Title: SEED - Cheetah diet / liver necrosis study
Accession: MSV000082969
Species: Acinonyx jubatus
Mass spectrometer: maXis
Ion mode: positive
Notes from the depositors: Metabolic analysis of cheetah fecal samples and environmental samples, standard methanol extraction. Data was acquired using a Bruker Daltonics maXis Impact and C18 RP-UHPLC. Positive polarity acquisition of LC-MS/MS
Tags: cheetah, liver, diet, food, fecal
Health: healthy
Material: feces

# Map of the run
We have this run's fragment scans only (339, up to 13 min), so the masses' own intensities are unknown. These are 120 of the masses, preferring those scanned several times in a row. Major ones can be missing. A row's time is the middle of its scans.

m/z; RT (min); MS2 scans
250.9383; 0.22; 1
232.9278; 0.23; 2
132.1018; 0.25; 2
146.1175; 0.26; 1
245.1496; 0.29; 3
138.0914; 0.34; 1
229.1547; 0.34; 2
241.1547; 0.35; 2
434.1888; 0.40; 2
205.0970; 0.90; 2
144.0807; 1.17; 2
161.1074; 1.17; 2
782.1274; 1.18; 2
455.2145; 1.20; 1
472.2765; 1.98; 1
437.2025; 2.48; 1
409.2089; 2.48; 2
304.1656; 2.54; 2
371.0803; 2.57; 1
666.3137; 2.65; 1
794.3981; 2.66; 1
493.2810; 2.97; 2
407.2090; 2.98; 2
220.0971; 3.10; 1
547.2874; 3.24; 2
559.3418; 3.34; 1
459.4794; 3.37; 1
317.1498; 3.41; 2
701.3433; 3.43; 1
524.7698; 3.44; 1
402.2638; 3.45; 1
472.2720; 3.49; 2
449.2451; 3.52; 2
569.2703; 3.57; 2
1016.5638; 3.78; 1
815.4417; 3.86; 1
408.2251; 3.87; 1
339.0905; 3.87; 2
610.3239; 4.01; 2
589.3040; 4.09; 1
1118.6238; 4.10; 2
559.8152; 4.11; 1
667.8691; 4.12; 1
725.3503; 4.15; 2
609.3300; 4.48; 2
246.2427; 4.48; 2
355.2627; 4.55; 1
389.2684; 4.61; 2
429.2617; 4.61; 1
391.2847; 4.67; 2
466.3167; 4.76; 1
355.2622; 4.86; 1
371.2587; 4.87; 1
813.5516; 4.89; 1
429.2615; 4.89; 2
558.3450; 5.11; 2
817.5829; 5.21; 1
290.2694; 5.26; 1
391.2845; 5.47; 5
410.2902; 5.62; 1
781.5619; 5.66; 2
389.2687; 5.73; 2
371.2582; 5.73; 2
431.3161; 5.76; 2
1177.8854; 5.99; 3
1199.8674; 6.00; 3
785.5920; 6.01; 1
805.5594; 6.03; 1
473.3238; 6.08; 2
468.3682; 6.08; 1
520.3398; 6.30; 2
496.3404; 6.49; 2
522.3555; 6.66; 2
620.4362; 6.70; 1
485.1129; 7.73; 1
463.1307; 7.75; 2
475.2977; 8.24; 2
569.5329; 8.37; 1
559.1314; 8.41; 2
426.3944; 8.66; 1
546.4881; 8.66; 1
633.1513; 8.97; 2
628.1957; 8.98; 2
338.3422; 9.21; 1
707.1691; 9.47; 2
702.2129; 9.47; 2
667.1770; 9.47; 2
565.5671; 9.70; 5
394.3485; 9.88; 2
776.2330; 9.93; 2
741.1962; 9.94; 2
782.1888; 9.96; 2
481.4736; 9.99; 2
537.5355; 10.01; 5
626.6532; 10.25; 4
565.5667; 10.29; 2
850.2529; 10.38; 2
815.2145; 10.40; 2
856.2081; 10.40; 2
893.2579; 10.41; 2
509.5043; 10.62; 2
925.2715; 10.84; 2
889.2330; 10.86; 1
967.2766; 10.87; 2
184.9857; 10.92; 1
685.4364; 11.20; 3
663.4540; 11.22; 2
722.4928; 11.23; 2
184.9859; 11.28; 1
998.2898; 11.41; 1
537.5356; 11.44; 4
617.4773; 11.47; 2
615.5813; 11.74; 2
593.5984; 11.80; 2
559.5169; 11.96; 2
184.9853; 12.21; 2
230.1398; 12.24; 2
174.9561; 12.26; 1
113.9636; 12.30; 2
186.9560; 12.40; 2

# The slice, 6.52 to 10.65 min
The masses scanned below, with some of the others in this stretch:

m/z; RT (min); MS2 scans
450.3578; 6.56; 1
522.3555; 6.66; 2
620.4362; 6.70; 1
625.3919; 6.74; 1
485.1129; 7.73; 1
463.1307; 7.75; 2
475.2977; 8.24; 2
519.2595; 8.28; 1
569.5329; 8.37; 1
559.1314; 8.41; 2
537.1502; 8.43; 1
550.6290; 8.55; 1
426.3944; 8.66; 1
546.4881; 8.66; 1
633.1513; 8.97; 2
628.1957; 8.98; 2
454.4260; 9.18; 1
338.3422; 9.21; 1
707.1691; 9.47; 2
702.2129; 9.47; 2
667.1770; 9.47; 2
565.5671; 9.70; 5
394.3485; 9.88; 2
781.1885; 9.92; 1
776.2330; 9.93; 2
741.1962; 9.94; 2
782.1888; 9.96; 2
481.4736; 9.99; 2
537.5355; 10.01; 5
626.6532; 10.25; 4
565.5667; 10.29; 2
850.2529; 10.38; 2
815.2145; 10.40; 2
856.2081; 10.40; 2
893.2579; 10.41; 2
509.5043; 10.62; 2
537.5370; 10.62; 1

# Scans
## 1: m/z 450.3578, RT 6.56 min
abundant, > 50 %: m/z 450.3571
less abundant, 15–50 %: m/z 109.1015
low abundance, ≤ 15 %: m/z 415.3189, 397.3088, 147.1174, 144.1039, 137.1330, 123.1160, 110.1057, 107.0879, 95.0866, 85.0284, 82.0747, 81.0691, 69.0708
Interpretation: Ion formula C27H48NO4+; adduct and structure open. Likely class: Fatty Acyls. A better scan would help confirm this.

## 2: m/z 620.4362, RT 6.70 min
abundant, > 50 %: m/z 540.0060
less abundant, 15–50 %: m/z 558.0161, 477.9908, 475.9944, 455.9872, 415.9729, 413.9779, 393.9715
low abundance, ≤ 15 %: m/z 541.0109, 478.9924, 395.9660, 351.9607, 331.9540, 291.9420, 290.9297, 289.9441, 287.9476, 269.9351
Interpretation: Best ion formula, uncertain: C32H62NO10+. This spectrum alone may not be enough to confirm it. Some main peaks are unassigned, so the spectrum may be mixed.

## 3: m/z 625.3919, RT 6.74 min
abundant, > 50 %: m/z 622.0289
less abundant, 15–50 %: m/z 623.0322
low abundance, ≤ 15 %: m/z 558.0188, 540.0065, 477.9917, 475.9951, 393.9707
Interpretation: Best ion formula, uncertain: C34H57O10+. This spectrum alone may not be enough to confirm it. Some main peaks are unassigned, so the spectrum may be mixed.

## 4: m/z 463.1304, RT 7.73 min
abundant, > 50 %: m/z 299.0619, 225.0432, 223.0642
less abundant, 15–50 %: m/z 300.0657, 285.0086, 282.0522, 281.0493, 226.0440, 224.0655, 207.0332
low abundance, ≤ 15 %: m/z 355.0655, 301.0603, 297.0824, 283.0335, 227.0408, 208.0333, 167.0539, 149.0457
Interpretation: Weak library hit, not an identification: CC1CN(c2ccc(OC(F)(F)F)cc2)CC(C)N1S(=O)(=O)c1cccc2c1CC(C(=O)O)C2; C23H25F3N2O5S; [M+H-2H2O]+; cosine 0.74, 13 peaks. Low-mass fragments fit 149.0457 C6H5N4O+.

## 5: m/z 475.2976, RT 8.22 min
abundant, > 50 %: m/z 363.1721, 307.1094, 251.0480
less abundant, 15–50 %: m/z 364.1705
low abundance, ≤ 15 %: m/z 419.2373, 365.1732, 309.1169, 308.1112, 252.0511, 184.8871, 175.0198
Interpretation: Ion C28H44O4P+, likely [M+H]+ of C28H43O4P; structure open.

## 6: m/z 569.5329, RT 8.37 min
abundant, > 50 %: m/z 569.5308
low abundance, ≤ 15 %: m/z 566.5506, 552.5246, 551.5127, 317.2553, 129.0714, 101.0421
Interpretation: Likely inorganic or metal-containing ion. A better scan would help confirm this.

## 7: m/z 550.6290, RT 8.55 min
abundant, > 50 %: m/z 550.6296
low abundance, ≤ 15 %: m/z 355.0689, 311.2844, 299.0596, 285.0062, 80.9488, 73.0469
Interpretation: Likely siloxane background ion.

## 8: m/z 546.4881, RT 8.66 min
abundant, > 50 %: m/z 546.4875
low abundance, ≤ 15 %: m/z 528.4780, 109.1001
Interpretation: Best ion formula, uncertain: C35H64NO3+. A better scan would help confirm this.
Chance of each structure for C35H63NO3 [M+H]+:
- CCCCCCCCCCCCCCCC(=O)NC(CO)(CO)CCc1ccc(CCCCCCCC)cc1 (0.27)
- none of these (0.73)

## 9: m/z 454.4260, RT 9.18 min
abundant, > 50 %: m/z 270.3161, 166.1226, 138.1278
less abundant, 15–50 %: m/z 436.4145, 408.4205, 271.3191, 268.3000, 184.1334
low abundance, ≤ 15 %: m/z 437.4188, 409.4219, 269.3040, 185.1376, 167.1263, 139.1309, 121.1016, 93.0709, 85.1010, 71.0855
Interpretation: [M+H]+ of C28H55NO3; a weak lead is 10-(octadecylamino)-10-oxodecanoic acid, CCCCCCCCCCCCCCCCCCNC(=O)CCCCCCCCC(=O)O or something close to it. Likely class: Fatty Acyls.

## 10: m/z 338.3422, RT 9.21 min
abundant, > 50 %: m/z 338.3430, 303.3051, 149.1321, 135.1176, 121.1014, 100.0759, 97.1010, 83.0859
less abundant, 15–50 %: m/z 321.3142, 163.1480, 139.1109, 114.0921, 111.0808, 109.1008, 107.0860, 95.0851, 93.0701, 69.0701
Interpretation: Ion C22H44NO+, likely [M+H]+ of C22H43NO; structure open. Likely class: Fatty Acyls.

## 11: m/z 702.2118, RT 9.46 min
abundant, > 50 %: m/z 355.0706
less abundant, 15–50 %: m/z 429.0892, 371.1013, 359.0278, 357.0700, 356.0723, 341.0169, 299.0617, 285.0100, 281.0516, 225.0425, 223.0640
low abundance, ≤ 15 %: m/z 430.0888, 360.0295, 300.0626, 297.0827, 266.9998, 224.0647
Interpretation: Unassigned.

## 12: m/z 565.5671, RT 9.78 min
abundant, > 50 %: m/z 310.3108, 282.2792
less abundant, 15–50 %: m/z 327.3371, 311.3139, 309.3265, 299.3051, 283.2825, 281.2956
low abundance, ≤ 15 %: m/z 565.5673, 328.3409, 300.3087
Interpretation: Likely N-[2-(hexadecanoylamino)ethyl]octadecanamide, CCCCCCCCCCCCCCCCCC(=O)NCCNC(=O)CCCCCCCCCCCCCCC or a close isomer (C36H72N2O2, [M+H]+). Likely class: Fatty Acyls.

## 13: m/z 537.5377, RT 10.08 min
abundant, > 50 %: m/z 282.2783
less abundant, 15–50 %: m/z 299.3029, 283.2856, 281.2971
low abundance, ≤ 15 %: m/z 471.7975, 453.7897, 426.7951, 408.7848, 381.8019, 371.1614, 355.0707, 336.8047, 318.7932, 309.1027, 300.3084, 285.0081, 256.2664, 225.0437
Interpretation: [M+H]+ of C34H68N2O2; a weak lead is N-[2-(hexadecanoylamino)ethyl]hexadecanamide, CCCCCCCCCCCCCCCC(=O)NCCNC(=O)CCCCCCCCCCCCCCC or something close to it. Likely class: Fatty Acyls. A better scan would help confirm this.

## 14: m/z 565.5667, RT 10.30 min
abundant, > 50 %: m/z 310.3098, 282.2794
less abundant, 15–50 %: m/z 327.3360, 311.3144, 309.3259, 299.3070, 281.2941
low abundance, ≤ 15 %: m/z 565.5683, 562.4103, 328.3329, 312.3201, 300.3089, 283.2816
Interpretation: Likely N-[2-(hexadecanoylamino)ethyl]octadecanamide, CCCCCCCCCCCCCCCCCC(=O)NCCNC(=O)CCCCCCCCCCCCCCC or a close isomer (C36H72N2O2, [M+H]+). Likely class: Fatty Acyls.

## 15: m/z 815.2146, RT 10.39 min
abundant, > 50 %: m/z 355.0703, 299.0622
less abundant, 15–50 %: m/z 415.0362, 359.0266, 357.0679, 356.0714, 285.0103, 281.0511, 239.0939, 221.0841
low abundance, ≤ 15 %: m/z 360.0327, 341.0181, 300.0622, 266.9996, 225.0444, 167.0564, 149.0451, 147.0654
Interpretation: Low-mass fragments fit 167.0564 C6H7N4O2+, 147.0654 C6H11O4+.

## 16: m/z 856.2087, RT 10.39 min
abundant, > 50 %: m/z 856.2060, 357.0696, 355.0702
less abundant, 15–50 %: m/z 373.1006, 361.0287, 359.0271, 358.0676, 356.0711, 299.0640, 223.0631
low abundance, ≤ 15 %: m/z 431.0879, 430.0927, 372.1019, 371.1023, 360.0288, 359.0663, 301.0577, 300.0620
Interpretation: No confident match or formula.

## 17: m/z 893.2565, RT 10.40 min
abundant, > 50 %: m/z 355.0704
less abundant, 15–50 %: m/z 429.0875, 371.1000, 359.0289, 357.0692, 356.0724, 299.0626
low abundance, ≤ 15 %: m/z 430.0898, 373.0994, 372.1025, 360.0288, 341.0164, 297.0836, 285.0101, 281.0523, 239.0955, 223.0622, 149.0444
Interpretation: Low-mass fragments fit 149.0444 C5H9O5+.

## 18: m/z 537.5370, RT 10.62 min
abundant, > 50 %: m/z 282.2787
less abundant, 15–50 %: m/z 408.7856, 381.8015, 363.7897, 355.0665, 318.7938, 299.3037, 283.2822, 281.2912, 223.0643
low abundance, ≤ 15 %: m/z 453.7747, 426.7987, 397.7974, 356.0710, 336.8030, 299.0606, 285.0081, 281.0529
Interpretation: Likely N-[2-(hexadecanoylamino)ethyl]hexadecanamide, CCCCCCCCCCCCCCCC(=O)NCCNC(=O)CCCCCCCCCCCCCCC or a close isomer (C34H68N2O2, [M+H]+). Some main peaks are unassigned, so the spectrum may be mixed.

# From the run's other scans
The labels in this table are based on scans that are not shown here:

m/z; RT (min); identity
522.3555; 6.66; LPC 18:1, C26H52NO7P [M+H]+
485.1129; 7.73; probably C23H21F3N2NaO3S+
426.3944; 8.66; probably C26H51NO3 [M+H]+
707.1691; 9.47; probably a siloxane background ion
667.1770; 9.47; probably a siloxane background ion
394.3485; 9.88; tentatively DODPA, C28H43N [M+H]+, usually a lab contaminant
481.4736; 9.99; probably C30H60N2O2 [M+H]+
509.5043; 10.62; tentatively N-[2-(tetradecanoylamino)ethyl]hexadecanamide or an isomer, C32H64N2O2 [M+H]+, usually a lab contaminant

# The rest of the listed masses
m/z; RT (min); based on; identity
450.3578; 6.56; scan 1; probably C27H48NO4+
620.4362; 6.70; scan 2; tentatively C32H62NO10+ (the spectrum may be mixed)
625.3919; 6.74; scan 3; tentatively C34H57O10+ (the spectrum may be mixed)
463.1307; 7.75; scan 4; unknown
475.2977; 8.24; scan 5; probably C28H43O4P [M+H]+
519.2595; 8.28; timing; probably [M+2Na-H]+ of the molecule that gives 475.2977 (C28H43O4P)
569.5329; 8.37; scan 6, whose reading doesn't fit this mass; unknown
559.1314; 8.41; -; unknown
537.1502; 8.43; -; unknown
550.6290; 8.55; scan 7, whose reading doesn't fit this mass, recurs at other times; unknown (perhaps background, or a peak's tail)
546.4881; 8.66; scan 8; tentatively C35H64NO3+
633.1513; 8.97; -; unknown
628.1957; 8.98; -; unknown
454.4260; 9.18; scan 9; tentatively 10-(octadecylamino)-10-oxodecanoic acid or an isomer, C28H55NO3 [M+H]+, usually a lab contaminant
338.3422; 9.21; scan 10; probably C22H43NO [M+H]+
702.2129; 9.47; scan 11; unknown
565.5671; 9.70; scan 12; likely N-[2-(hexadecanoylamino)ethyl]octadecanamide or an isomer, C36H72N2O2 [M+H]+, usually a lab contaminant
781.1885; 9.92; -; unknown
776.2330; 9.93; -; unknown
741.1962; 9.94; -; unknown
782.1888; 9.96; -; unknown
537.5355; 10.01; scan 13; tentatively N-[2-(hexadecanoylamino)ethyl]hexadecanamide or an isomer, C34H68N2O2 [M+H]+, usually a lab contaminant
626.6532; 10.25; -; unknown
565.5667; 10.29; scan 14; likely N-[2-(hexadecanoylamino)ethyl]octadecanamide or an isomer, C36H72N2O2 [M+H]+, usually a lab contaminant
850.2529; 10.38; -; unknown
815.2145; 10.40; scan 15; unknown
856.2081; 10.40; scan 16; unknown
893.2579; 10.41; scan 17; unknown
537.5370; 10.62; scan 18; likely N-[2-(hexadecanoylamino)ethyl]hexadecanamide or an isomer, C34H68N2O2 [M+H]+ (the spectrum may be mixed), usually a lab contaminant

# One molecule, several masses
- At 8.24 min, 2 masses probably come from one molecule, C28H43O4P: 475.2977 [M+H]+ and 519.2595 [M+2Na-H]+.